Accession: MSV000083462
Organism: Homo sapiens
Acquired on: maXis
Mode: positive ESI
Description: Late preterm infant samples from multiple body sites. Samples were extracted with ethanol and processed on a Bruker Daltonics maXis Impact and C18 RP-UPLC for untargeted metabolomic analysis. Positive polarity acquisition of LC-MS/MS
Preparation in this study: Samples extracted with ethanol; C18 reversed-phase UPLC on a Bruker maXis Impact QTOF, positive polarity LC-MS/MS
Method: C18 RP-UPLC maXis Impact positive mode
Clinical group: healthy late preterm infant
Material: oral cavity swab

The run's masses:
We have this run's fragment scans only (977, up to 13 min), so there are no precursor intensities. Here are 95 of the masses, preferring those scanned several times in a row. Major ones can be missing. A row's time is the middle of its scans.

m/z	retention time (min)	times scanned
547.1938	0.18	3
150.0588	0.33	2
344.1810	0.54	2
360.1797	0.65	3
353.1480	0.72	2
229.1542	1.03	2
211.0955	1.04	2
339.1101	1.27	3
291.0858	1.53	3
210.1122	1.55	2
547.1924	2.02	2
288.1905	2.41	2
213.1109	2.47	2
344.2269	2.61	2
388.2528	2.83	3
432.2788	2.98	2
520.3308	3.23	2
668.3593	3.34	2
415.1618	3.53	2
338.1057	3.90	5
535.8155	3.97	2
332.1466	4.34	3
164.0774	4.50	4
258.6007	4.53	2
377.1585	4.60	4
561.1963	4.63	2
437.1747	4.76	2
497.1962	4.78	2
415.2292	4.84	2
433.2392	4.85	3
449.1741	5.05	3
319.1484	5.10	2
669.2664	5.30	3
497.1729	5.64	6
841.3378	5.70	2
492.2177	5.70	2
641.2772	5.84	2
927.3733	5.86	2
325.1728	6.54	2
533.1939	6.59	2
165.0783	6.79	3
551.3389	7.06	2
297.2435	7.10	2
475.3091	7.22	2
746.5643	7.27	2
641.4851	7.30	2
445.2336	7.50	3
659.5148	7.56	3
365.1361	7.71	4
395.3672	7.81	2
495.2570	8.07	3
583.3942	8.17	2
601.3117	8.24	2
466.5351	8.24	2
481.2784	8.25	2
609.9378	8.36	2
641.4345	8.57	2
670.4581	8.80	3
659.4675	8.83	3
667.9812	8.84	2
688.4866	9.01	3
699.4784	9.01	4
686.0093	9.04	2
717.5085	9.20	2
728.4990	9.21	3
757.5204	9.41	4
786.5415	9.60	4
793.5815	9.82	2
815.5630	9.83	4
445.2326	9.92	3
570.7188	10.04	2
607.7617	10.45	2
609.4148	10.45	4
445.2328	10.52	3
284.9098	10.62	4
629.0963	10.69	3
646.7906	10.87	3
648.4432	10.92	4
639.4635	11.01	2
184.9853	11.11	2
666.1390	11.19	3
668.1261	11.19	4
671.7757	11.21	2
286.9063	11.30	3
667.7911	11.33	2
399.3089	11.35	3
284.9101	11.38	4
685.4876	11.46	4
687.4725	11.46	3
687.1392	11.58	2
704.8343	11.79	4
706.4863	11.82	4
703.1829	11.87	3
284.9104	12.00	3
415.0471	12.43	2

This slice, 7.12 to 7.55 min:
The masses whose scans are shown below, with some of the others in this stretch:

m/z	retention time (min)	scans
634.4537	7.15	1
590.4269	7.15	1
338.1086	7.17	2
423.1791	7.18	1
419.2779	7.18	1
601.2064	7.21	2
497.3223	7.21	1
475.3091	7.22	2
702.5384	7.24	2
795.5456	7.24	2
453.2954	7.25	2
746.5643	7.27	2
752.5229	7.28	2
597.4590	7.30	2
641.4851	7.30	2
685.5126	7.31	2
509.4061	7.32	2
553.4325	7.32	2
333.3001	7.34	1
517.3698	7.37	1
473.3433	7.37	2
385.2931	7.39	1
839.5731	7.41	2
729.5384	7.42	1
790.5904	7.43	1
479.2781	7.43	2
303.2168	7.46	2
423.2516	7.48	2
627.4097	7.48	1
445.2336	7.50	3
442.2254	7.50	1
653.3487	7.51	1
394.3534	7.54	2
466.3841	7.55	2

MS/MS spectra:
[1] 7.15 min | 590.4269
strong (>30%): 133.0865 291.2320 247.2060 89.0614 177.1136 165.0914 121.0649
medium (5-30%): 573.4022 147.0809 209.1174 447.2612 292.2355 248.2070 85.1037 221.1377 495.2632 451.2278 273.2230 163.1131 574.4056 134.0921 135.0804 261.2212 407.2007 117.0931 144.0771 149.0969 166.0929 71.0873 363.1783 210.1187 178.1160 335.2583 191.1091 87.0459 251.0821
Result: Tentatively CCCCCCCCCc1ccc(OCCOCCOCCOCCOCCOCCOCCOCCO)cc1 or a related isomer (C31H56O9, [M+NH4]+). (p = 0.52). Likely class: Phenol ethers.
Fragment ions:
- m/z 573.4022 C31H57O9+ loss of NH3
- m/z 447.2612 C22H39O9+ loss of C9H21N
- m/z 291.2320 C19H31O2+
- m/z 261.2212 C18H29O+
- m/z 247.2060 C17H27O+
- m/z 209.1174 C12H17O3+
- m/z 165.0914 C10H13O2+
- m/z 149.0969 C10H13O+
- m/z 147.0809 C10H11O+
- m/z 135.0804 C9H11O+
- m/z 121.0649 C8H9O+
Possible structures for C31H56O9 [M+NH4]+ (probability):
- CCCCCCCCCc1ccc(OCCOCCOCCOCCOCCOCCOCCOCCO)cc1 0.30
- CCCCCCC(C)(C)c1ccc(OCCOCCOCCOCCOCCOCCOCCOCCO)cc1 0.20
- none of these 0.50

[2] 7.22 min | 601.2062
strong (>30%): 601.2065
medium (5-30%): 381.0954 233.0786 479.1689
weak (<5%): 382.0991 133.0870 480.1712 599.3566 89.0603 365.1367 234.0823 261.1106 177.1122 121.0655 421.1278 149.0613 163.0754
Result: Fragments with one fitting formula: 121.0655 C8H9O+, 89.0603 C4H9O2+. No confident formula. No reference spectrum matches.

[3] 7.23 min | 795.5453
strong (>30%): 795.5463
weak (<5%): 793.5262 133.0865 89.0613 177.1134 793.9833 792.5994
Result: Tentative composition C39H80NaO14+. Another ion of the same compound would help confirm this.

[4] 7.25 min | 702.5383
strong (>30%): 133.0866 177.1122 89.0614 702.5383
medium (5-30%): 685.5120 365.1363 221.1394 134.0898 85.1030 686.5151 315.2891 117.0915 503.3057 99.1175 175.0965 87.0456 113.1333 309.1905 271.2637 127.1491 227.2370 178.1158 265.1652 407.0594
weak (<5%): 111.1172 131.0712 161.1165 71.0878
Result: Ion C35H76NO12+, likely [M+NH4]+ of C35H72O12; structure open. A better scan would help confirm this. (p = 0.79).
Fragment ions:
- m/z 702.5383 C35H76NO12+ precursor
- m/z 685.5120 C35H73O12+ loss of NH3
- m/z 503.3057 C22H47O12+ loss of C13H29N
- m/z 315.2891 C19H39O3+
- m/z 309.1905 C14H29O7+
- m/z 271.2637 C17H35O2+
- m/z 265.1652 C12H25O6+
- m/z 227.2370 C15H31O+
- m/z 221.1394 C10H21O5+
- m/z 177.1122 C8H17O4+
- m/z 175.0965 C8H15O4+
- m/z 161.1165 C8H17O3+
- m/z 133.0866 C6H13O3+
- m/z 131.0712 C6H11O3+
- m/z 117.0915 C6H13O2+
- m/z 113.1333 C8H17+
- m/z 111.1172 C8H15+
- m/z 99.1175 C7H15+
Possible structures for C35H72O12 [M+NH4]+ (probability):
- CCCCCCCCCCCCCOCCOCCOCCOCCOCCOCCOCCOCCOCCOCCOCCO 0.29
- CC(C)CCCCCCCCCCOCCOCCOCCOCCOCCOCCOCCOCCOCCOCCOCCO 0.05
- none of these 0.66

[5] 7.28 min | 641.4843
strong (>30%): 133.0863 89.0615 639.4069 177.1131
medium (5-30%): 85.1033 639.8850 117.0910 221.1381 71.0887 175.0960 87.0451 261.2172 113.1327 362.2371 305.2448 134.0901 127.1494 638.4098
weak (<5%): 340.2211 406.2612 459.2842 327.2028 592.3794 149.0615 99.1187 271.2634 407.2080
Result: Ion C33H69O11+, likely [M+H]+ of C33H68O11; structure open. A better scan would help confirm this. (p = 0.91).
Fragment ions:
- m/z 327.2028 C14H31O8+
- m/z 271.2634 C17H35O2+
- m/z 221.1381 C10H21O5+
- m/z 177.1131 C8H17O4+
- m/z 175.0960 C8H15O4+
- m/z 133.0863 C6H13O3+
- m/z 117.0910 C6H13O2+
- m/z 113.1327 C8H17+
Possible structures for C33H68O11 [M+H]+ (probability):
- C13-Alcohol-10-ethoxylate, CCCCCCCCCCCCCOCCOCCOCCOCCOCCOCCOCCOCCOCCOCCO 0.30
- CC(C)CCCCCCCCCCOCCOCCOCCOCCOCCOCCOCCOCCOCCOCCO 0.03
- none of these 0.67

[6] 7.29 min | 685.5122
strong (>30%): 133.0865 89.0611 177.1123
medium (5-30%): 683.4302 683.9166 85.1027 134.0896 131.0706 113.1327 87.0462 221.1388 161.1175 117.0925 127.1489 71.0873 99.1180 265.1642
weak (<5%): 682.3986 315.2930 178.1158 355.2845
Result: Comes out with scan 4, and together they fit one molecule, C35H72O12, as [M+NH4]+ there and [M+H]+ here. That would make the ion C35H73O12+.
Fragment ions:
- m/z 355.2845 C21H39O4+
- m/z 265.1642 C12H25O6+
- m/z 221.1388 C10H21O5+
- m/z 177.1123 C8H17O4+
- m/z 161.1175 C8H17O3+
- m/z 133.0865 C6H13O3+
- m/z 131.0706 C6H11O3+
- m/z 127.1489 C9H19+
- m/z 113.1327 C8H17+
Possible structures for C35H72O12 [M+H]+ (probability):
- CCCCCCCCCCCCCOCCOCCOCCOCCOCCOCCOCCOCCOCCOCCOCCO 0.27
- CC(C)CCCCCCCCCCOCCOCCOCCOCCOCCOCCOCCOCCOCCOCCOCCO 0.03
- none of these 0.70

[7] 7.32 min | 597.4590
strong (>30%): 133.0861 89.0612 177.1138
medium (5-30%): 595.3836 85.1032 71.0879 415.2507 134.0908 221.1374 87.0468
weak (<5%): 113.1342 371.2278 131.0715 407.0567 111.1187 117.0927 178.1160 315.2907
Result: Tentative composition C31H65O10+. A better scan would help confirm this.

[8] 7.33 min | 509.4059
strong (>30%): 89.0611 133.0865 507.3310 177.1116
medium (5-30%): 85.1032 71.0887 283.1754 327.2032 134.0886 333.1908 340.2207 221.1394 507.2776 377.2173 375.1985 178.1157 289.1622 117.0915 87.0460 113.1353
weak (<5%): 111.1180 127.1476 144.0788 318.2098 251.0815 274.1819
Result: Tentative composition C27H57O8+.

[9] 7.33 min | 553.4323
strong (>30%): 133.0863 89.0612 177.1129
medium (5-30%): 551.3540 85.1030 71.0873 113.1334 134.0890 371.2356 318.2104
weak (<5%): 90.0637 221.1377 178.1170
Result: Ion C29H61O9+, likely [M+H]+ of C29H60O9; structure open. A better scan would help confirm this. (p = 0.88).
Fragment ions:
- m/z 221.1377 C10H21O5+
- m/z 177.1129 C8H17O4+
- m/z 133.0863 C6H13O3+
- m/z 113.1334 C8H17+
Possible structures for C29H60O9 [M+H]+ (probability):
- CCCCCCCCCCCCCOCCOCCOCCOCCOCCOCCOCCOCCO 0.19
- none of these 0.81

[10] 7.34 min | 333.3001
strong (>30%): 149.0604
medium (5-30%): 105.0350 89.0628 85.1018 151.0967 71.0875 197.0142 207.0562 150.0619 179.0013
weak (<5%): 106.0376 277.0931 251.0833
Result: Tentative composition C19H41O4+. A better scan would help confirm this.

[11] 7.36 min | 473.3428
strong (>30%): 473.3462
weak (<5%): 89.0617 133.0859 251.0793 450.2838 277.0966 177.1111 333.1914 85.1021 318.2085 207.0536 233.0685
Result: Tentative composition C24H50NaO7+. A better scan would help confirm this.

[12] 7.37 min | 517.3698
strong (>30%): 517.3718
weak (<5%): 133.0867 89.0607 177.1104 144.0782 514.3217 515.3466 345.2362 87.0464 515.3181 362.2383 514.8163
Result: The ion is C26H54NaO8+. Another ion of the same compound would help confirm this.

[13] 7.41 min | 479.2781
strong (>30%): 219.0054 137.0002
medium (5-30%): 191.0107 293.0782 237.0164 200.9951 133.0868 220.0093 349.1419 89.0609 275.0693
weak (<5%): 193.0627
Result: Fragments with one fitting formula: 133.0868 C6H13O3+. Ranked ion formulas (unconfirmed): C23H44O8P+ 0.16. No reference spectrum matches.

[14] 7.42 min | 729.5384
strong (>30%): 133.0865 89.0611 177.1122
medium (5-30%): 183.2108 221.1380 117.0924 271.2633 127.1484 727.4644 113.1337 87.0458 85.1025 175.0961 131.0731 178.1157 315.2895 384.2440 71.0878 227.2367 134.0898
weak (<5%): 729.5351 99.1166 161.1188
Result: Tentative composition C37H77O13+. Another ion of the same compound would help confirm this. (p = 0.77).
Fragment ions:
- m/z 729.5351 C37H77O13+ precursor
- m/z 315.2895 C19H39O3+
- m/z 271.2633 C17H35O2+
- m/z 227.2367 C15H31O+
- m/z 221.1380 C10H21O5+
- m/z 183.2108 C13H27+
- m/z 177.1122 C8H17O4+
- m/z 175.0961 C8H15O4+
- m/z 133.0865 C6H13O3+
- m/z 127.1484 C9H19+
- m/z 99.1166 C7H15+

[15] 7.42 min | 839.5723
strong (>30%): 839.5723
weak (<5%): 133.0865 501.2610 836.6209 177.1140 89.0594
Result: Tentative composition C41H84NaO15+. A better scan would help confirm this.

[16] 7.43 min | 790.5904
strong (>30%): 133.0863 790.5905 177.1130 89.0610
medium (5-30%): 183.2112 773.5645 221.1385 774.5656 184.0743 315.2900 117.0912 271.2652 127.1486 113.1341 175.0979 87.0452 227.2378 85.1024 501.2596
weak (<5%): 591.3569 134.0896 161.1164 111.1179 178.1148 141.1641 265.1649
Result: Ion C39H84NO14+, likely [M+NH4]+ of C39H80O14; structure open. (p = 0.89). Likely class: Organooxygen compounds.
Fragment ions:
- m/z 790.5905 C39H84NO14+ precursor
- m/z 773.5645 C39H81O14+ loss of NH3
- m/z 591.3569 C26H55O14+ loss of C13H29N
- m/z 315.2900 C19H39O3+
- m/z 265.1649 C12H25O6+
- m/z 227.2378 C15H31O+
- m/z 221.1385 C10H21O5+
- m/z 183.2112 C13H27+
- m/z 177.1130 C8H17O4+
- m/z 161.1164 C8H17O3+
- m/z 141.1641 C10H21+
- m/z 133.0863 C6H13O3+
- m/z 127.1486 C9H19+
- m/z 117.0912 C6H13O2+
Possible structures for C39H80O14 [M+NH4]+ (probability):
- CCCCCCCCCCCCCOCCOCCOCCOCCOCCOCCOCCOCCOCCOCCOCCOCCOCCO 0.37
- CC(C)CCCCCCCCCCOCCOCCOCCOCCOCCOCCOCCOCCOCCOCCOCCOCCOCCO 0.06
- none of these 0.57

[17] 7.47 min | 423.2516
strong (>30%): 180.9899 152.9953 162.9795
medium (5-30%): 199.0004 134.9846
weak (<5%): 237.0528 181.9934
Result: Tentatively dibutyl 2-dibutoxyphosphorylbutanedioate, CCCCOC(=O)CC(C(=O)OCCCC)P(=O)(OCCCC)OCCCC (C20H39O7P, [M+H]+). (p = 0.64). Likely class: Organic phosphonic acids and derivatives.
Fragment ions:
- m/z 237.0528 C8H14O6P+ loss of C12H26O
- m/z 199.0004 C4H8O7P+
- m/z 180.9899 C4H6O6P+
- m/z 162.9795 C4H4O5P+
- m/z 152.9953 C3H6O5P+
- m/z 134.9846 C3H4O4P+
Possible structures for C20H39O7P [M+H]+ (probability):
- dibutyl 2-dibutoxyphosphorylbutanedioate, CCCCOC(=O)CC(C(=O)OCCCC)P(=O)(OCCCC)OCCCC 0.64
- none of these 0.36

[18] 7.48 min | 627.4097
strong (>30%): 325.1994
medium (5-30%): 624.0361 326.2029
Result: Tentative composition C32H60NaO10+. (p = 0.87)

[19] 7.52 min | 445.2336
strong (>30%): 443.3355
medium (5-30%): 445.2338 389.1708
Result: Comes out with scan 17, and together they fit one molecule, C20H39O7P, as [M+H]+ there and [M+Na]+ here. So this ion is probably C20H39NaO7P+.

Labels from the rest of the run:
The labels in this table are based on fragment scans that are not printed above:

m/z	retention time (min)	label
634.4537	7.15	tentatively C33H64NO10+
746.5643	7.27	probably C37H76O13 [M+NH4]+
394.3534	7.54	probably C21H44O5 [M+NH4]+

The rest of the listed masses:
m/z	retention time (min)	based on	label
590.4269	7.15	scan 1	tentatively CCCCCCCCCc1ccc(OCCOCCOCCOCCOCCOCCOCCOCCO)cc1 or an isomer, C31H56O9 [M+NH4]+, usually a lab contaminant
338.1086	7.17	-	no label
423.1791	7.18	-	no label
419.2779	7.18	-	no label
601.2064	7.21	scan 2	no label
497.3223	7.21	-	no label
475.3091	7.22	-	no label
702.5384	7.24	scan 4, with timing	probably [M+NH4]+ of the molecule that gives 685.5126 (C35H72O12), in a PEG-type series, so probably a contaminant
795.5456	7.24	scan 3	tentatively C39H80NaO14+
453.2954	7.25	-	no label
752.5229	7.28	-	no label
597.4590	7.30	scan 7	tentatively C31H65O10+, in a PEG-type series, so probably a contaminant
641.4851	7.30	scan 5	probably C33H68O11 [M+H]+, in a PEG-type series, so probably a contaminant
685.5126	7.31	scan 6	probably C35H72O12 [M+H]+, in a PEG-type series, so probably a contaminant
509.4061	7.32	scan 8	tentatively C27H57O8+, in a PEG-type series, so probably a contaminant
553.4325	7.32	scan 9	probably C29H60O9 [M+H]+, in a PEG-type series, so probably a contaminant
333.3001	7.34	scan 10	tentatively C19H41O4+
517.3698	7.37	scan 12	probably C26H54NaO8+
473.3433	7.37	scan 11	tentatively C24H50NaO7+
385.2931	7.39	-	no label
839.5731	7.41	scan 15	tentatively C41H84NaO15+
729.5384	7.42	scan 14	tentatively C37H77O13+, in a PEG-type series, so probably a contaminant
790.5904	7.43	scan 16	probably C39H80O14 [M+NH4]+
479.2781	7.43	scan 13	no label
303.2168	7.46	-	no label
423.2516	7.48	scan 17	tentatively dibutyl 2-dibutoxyphosphorylbutanedioate, C20H39O7P [M+H]+, usually a lab contaminant
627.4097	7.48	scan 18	tentatively C32H60NaO10+
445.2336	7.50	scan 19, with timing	probably [M+Na]+ of the molecule that gives 423.2516 (tentatively dibutyl 2-dibutoxyphosphorylbutanedioate), usually a lab contaminant
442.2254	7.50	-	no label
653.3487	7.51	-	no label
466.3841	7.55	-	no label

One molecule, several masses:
- At 7.31 min, 2 masses probably come from one molecule, C35H72O12, in a PEG-type series, so probably a contaminant: 685.5126 [M+H]+ and 702.5384 [M+NH4]+.
- At 7.48 min, 2 masses probably come from one molecule, tentatively dibutyl 2-dibutoxyphosphorylbutanedioate (C20H39O7P), usually a lab contaminant: 423.2516 [M+H]+ and 445.2336 [M+Na]+.